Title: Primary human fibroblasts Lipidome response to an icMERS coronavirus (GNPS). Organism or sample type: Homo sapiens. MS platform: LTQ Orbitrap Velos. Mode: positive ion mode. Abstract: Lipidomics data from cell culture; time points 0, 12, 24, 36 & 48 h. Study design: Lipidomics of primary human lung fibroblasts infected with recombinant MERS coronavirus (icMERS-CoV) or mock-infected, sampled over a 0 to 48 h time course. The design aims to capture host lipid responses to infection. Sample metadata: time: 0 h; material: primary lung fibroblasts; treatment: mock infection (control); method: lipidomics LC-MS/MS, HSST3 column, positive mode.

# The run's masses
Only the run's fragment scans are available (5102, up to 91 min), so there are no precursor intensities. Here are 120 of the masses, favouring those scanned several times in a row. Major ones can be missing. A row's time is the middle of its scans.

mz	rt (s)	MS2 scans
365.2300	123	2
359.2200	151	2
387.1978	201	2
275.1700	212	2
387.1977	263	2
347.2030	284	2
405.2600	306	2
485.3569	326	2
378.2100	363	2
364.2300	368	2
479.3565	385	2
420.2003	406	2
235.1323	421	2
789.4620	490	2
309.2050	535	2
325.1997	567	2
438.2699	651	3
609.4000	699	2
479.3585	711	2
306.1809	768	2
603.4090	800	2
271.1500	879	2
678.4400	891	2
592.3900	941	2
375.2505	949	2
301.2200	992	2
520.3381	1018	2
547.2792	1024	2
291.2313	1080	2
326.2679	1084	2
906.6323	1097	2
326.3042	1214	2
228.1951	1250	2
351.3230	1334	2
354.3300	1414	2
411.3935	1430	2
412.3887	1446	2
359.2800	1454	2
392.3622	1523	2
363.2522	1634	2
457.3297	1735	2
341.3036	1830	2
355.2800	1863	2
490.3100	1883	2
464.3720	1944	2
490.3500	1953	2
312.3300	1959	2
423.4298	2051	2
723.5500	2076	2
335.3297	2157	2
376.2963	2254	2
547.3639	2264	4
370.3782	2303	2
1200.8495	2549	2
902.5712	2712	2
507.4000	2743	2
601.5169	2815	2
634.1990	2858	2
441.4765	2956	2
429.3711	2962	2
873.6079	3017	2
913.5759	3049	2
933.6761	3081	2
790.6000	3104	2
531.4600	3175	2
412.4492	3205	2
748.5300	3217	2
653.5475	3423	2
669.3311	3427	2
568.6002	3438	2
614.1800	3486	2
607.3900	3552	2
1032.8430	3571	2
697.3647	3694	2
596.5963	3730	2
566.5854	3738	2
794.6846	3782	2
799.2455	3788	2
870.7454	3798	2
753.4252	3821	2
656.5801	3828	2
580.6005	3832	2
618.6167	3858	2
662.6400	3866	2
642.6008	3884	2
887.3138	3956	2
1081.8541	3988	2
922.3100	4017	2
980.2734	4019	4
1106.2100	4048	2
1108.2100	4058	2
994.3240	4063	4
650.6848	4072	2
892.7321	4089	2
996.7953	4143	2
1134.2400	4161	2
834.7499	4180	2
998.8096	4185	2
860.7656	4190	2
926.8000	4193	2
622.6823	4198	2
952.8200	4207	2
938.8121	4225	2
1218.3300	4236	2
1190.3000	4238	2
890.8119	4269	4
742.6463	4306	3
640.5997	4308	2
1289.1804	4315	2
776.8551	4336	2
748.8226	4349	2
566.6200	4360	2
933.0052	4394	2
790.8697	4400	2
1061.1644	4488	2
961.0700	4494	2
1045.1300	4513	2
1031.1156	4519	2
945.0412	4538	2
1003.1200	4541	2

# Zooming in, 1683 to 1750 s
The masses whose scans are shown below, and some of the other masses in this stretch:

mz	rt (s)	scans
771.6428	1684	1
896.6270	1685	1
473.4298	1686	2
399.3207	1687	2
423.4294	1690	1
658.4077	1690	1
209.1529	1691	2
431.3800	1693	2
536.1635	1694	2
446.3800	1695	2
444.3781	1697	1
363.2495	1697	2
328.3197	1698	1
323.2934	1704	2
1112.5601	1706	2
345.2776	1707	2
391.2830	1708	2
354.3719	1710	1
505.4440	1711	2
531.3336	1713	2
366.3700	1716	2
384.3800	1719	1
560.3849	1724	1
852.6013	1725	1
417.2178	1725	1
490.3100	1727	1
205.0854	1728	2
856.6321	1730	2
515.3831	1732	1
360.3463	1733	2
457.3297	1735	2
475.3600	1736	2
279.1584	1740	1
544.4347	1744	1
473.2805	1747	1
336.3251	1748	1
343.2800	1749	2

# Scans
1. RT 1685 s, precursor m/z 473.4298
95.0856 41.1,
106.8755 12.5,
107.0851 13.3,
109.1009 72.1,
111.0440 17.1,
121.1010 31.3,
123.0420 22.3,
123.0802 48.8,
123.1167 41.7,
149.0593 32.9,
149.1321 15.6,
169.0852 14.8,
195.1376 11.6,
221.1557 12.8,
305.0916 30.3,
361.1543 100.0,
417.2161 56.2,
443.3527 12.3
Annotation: Small ions: 149.1321 C11H17+, 123.1167 C9H15+, 121.1010 C9H13+, 111.0440 C6H7O2+, 109.1009 C8H13+, 107.0851 C8H11+, 95.0856 C7H11+. Formula: undetermined. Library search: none.

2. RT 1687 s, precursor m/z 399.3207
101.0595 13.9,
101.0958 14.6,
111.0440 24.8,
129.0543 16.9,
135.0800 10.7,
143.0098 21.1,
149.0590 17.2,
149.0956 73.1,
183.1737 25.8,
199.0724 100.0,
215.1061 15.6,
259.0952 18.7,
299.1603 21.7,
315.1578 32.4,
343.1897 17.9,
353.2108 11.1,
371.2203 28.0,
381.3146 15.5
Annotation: Small ions: 111.0440 C6H7O2+. Formula: undetermined. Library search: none.

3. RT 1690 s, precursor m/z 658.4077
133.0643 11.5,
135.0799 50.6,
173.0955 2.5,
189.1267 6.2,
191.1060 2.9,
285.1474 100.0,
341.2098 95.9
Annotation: Likely formula C41H52O6 ([M+NH4]+, ion C41H56NO6+). (p = 0.87). Class: Benzene and substituted derivatives.
Possible structures for C41H52O6 [M+NH4]+ (probability):
  CC(C)(C)c1ccc(OCC(O)COc2ccc(C(C)(C)c3ccc(OCC(O)COc4ccc(C(C)(C)C)cc4)cc3)cc2)cc1 (in silico) 22%
  other 78%
Assigned peaks:
  133.0643 C9H9O+
  135.0799 C9H11O+
  189.1267 C13H17O+
  285.1474 C18H21O3+
  341.2098 C22H29O3+

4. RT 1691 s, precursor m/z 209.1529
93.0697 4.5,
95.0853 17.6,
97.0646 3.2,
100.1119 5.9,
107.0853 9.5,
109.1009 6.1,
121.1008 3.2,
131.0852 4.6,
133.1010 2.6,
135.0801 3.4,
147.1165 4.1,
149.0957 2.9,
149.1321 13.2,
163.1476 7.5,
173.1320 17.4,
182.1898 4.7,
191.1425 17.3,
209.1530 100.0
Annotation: Likely formula C13H20O2 ([M+H]+, ion C13H21O2+). (p = 0.75).
Assigned peaks:
  93.0697 C7H9+
  95.0853 C7H11+
  97.0646 C6H9O+
  107.0853 C8H11+
  109.1009 C8H13+
  121.1008 C9H13+ (C4H8O2 lost)
  131.0852 C10H11+
  133.1010 C10H13+ (C3H8O2 lost)
  135.0801 C9H11O+ (C4H10O lost)
  147.1165 C11H15+ (C2H6O2 lost)
  149.0957 C10H13O+ (C3H8O lost)
  149.1321 C11H17+ (C2H4O2 lost)
  163.1476 C12H19+ (CH2O2 lost)
  173.1320 C13H17+ (2 H2O lost)
  191.1425 C13H19O+ (H2O lost)
  209.1530 C13H21O2+ precursor

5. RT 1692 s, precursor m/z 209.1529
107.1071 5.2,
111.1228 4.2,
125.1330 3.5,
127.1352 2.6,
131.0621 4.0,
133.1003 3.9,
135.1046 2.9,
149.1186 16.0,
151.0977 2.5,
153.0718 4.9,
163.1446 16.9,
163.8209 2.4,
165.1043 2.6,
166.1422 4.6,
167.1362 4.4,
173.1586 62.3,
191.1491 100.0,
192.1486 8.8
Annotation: The ion is C13H21O2+. This scan alone may not settle the call. Much of the strong signal is not assigned to this ion.

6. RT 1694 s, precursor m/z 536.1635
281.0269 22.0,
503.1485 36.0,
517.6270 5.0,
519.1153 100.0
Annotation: Likely siloxane background ion. This scan alone may not settle the call. (p = 0.93)

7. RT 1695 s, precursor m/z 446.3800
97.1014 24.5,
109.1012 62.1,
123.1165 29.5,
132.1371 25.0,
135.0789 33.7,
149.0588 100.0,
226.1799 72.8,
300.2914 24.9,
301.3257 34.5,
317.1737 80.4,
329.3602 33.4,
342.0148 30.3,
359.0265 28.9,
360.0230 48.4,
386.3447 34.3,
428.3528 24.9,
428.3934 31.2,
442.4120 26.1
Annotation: Small ions: 132.1371 C7H18NO+, 123.1165 C9H15+, 109.1012 C8H13+, 97.1014 C7H13+. Formula: undetermined. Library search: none.

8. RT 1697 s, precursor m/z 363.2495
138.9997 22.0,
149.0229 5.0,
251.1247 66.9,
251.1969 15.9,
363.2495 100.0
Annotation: [M+Na]+ of C20H36O4; probably Bis(2-ethylhexyl), CCCCC(CC)COC(=O)C=CC(=O)OCC(CC)CCCC or a near isomer. (p = 0.76). Class: Fatty Acyls.
Possible structures for C20H36O4 [M+Na]+ (probability):
  Bis(2-ethylhexyl), CCCCC(CC)COC(=O)C=CC(=O)OCC(CC)CCCC 48%
  2-Butenedioic acid (2Z)-, dioctyl ester, CCCCCCCCOC(=O)C=CC(=O)OCCCCCCCC 7%
  bis(6-methylheptyl) (Z)-but-2-enedioate, CC(C)CCCCCOC(=O)C=CC(=O)OCCCCCC(C)C 3%
  other 42%
Assigned peaks:
  138.9997 C4H4NaO4+
  251.1247 C12H20NaO4+
  251.1969 C14H28NaO2+
  363.2495 C20H36NaO4+ precursor

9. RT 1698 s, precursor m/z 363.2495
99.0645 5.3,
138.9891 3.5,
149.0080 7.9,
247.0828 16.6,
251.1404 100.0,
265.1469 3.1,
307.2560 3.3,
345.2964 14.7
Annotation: The ion is C20H36NaO4+. This scan alone may not settle the call. Much of the strong signal is not assigned to this ion.

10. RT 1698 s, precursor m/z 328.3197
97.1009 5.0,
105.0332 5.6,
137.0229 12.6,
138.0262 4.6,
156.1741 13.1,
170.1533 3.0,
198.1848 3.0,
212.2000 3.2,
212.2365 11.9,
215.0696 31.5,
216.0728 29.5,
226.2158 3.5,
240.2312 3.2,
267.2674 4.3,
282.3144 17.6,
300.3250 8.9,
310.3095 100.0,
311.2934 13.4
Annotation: Losses from the precursor: NH3 to 311.2934, H2O to 310.3095, CH2O2 to 282.3144. Small ions: 156.1741 C10H22N+. Formula: undetermined. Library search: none.

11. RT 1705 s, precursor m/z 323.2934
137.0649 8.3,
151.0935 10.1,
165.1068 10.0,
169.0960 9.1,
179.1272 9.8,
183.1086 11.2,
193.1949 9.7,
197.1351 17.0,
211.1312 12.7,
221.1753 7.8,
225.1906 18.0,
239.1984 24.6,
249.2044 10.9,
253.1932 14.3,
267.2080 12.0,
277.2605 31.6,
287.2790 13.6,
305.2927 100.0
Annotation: Ion formula probably C21H39O2+. This scan alone may not settle the call. Much of the strong signal is not assigned to this ion.

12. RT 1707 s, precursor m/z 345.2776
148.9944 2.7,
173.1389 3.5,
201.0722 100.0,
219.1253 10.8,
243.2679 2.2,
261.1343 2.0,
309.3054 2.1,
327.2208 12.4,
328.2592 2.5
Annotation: The ion is C23H37O2+. This scan alone may not settle the call. Much of the strong signal is not assigned to this ion.

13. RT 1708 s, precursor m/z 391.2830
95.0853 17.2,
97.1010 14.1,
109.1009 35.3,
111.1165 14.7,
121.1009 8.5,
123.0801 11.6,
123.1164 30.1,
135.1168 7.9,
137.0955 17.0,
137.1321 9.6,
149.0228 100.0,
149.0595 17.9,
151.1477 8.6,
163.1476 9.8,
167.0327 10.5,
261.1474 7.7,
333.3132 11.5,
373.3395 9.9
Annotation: Ion formula probably C24H39O4+. (p = 0.84).
Assigned peaks:
  95.0853 C7H11+
  97.1010 C7H13+
  109.1009 C8H13+
  111.1165 C8H15+
  121.1009 C9H13+
  123.0801 C8H11O+
  123.1164 C9H15+
  135.1168 C10H15+
  137.0955 C9H13O+
  137.1321 C10H17+
  149.0228 C8H5O3+
  149.0595 C9H9O2+
  151.1477 C11H19+
  163.1476 C12H19+
  167.0327 C8H7O4+
  261.1474 C16H21O3+

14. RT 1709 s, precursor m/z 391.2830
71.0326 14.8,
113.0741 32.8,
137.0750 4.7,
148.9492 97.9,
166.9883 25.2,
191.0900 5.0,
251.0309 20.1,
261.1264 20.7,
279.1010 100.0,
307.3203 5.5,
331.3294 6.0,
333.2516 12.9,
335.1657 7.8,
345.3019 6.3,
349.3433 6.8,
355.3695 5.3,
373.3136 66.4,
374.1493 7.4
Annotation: Ion formula probably C24H39O4+. This scan alone may not settle the call. Much of the strong signal is not assigned to this ion.

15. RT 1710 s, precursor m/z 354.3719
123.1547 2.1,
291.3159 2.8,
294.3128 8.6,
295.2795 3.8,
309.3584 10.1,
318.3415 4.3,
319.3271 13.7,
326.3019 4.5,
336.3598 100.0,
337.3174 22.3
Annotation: Ion formula probably C23H48NO+. (p = 0.78).
Assigned peaks:
  336.3598 C23H46N+ (H2O lost)

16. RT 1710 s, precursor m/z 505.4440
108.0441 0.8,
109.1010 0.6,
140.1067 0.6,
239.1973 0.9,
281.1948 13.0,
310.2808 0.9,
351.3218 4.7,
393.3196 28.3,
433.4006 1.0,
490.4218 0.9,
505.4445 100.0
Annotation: Tentative formulas, best first: C29H61O6+ 0.63. Top candidate: [M+H]+ of C29H60O6. Assuming C29H61O6+: fragments: 393.3196 C21H45O6+, 281.1948 C13H29O6+. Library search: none.

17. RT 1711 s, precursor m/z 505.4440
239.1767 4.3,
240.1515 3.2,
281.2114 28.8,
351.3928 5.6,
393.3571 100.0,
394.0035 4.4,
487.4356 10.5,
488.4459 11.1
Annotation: Losses from the precursor: H2O to 487.4356. Tentative formulas, best first: C30H57N4O2+ 0.13. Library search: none.

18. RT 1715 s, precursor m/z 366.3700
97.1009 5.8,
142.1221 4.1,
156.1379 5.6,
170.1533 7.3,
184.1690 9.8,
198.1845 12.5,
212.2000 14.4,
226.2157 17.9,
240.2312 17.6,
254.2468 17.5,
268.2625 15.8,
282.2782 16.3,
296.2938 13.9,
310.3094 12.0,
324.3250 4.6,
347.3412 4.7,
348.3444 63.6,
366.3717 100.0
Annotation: The ion is C24H48NO+. (p = 1.00). Class: Fatty Acyls.
Assigned peaks:
  97.1009 C7H13+
  142.1221 C8H16NO+
  156.1379 C9H18NO+
  170.1533 C10H20NO+
  184.1690 C11H22NO+
  198.1845 C12H24NO+
  212.2000 C13H26NO+
  226.2157 C14H28NO+
  240.2312 C15H30NO+
  254.2468 C16H32NO+
  268.2625 C17H34NO+ (C7H14 lost)
  282.2782 C18H36NO+ (C6H12 lost)
  296.2938 C19H38NO+ (C5H10 lost)
  310.3094 C20H40NO+ (C4H8 lost)
  324.3250 C21H42NO+ (C3H6 lost)
  366.3717 C24H48NO+ precursor

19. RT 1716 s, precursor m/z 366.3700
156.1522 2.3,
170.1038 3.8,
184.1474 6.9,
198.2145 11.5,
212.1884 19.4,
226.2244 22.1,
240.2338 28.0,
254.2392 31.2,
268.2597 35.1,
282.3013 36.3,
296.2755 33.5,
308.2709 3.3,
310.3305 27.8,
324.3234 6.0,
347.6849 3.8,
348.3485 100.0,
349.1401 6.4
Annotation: The ion is C24H48NO+. This scan alone may not settle the call. Much of the strong signal is not assigned to this ion.

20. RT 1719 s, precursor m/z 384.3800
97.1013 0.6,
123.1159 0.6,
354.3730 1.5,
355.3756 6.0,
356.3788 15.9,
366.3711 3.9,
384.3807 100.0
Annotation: Ion formula probably C24H50NO2+.

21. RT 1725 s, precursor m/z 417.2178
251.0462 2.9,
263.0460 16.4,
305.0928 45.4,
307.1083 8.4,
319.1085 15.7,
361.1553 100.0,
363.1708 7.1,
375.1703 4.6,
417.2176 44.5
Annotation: Losses from the precursor: C4H8 to 361.1553. Tentative formulas, best first: C24H34O4P+ 0.15. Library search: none.

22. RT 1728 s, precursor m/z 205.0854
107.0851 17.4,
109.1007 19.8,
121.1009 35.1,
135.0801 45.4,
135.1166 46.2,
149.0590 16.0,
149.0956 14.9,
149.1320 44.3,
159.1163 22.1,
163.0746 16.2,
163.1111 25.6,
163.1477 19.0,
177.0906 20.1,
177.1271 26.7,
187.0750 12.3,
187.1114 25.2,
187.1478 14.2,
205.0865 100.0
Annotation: The ion is C12H13O3+.

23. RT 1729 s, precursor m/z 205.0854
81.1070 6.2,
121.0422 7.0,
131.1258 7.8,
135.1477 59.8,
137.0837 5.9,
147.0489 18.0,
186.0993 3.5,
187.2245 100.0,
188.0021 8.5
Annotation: The ion is C12H13O3+. This scan alone may not settle the call. Much of the strong signal is not assigned to this ion.

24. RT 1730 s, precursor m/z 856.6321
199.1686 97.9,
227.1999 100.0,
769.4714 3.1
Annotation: Likely formula C44H86O14 ([M+NH4]+, ion C44H90NO14+). (p = 0.75).
Possible structures for C44H86O14 [M+NH4]+ (probability):
  CCCCCCCCCCCC(=O)OCCOCCOCCOCCOCCOCCOCCOCCOCCOCCOCCOC(=O)CCCCCCCCC 45%
  other 55%
Assigned peaks:
  199.1686 C12H23O2+
  227.1999 C14H27O2+

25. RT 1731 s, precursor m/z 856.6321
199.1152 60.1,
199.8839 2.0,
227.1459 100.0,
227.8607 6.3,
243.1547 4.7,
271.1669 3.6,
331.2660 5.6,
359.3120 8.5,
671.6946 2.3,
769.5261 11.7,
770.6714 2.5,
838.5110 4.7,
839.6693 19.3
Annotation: Ion formula probably C44H90NO14+. This scan alone may not settle the call. Much of the strong signal is not assigned to this ion.

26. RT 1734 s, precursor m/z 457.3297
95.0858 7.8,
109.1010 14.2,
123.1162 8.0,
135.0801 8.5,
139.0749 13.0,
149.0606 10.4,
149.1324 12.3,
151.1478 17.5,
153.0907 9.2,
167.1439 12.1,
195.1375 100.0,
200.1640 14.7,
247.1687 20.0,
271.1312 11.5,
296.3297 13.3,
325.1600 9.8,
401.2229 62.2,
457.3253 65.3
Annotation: Ion formula probably C29H45O4+. The call may need more than this one scan. (p = 0.68).
Assigned peaks:
  95.0858 C7H11+
  109.1010 C8H13+
  123.1162 C9H15+
  135.0801 C9H11O+
  139.0749 C8H11O2+
  149.1324 C11H17+
  151.1478 C11H19+
  153.0907 C9H13O2+
  195.1375 C12H19O2+
  247.1687 C16H23O2+
  271.1312 C17H19O3+
  457.3253 C29H45O4+ precursor

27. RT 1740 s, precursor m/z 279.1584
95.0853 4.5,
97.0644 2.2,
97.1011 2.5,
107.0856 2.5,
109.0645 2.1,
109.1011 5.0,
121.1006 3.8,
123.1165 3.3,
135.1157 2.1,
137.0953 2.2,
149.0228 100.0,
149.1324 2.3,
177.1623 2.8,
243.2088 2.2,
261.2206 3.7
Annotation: Likely formula C16H22O4 ([M+H]+, ion C16H23O4+). (p = 0.95). Class: Benzene and substituted derivatives.
Assigned peaks:
  95.0853 C7H11+
  109.1011 C8H13+
  149.0228 C8H5O3+

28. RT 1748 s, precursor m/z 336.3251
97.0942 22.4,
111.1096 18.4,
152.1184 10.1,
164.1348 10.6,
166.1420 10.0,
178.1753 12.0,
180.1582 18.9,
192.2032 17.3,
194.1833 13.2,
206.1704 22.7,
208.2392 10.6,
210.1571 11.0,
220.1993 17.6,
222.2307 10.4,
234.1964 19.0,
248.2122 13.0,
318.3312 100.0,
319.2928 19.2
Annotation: The ion is C22H42NO+. This scan alone may not settle the call. Much of the strong signal is not assigned to this ion.

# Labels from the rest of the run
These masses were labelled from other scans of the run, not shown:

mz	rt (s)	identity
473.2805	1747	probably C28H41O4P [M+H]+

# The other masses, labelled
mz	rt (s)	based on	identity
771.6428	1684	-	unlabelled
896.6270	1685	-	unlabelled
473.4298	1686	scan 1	unlabelled
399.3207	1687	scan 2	unlabelled
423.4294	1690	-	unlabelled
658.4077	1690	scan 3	probably C41H52O6 [M+NH4]+
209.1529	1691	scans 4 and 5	probably C13H20O2 [M+H]+
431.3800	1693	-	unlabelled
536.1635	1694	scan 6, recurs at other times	probably a siloxane background ion (perhaps background, or a peak's tail)
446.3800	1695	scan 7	unlabelled
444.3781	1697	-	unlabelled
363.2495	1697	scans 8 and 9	likely Bis(2-ethylhexyl) or an isomer, C20H36O4 [M+Na]+, usually a lab contaminant
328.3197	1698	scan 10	unlabelled
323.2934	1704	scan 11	tentatively C21H39O2+ (the spectrum may be mixed)
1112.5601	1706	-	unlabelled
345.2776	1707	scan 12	probably C23H37O2+ (the spectrum may be mixed)
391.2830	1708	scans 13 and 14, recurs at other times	tentatively C24H39O4+ (perhaps background, or a peak's tail)
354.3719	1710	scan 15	tentatively C23H48NO+
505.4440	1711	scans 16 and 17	unlabelled
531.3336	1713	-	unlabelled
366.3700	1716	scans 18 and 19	C24H48NO+
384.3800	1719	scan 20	tentatively C24H50NO2+
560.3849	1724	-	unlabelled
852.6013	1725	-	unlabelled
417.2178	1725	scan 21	unlabelled
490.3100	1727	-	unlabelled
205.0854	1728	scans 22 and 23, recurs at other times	probably C12H13O3+ (perhaps background, or a peak's tail)
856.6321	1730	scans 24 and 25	probably C44H86O14 [M+NH4]+
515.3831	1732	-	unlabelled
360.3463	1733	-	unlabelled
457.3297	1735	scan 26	tentatively C29H45O4+
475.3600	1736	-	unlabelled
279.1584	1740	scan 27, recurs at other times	probably C16H22O4 [M+H]+ (perhaps background, or a peak's tail)
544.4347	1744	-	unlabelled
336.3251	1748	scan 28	probably C22H42NO+ (the spectrum may be mixed)
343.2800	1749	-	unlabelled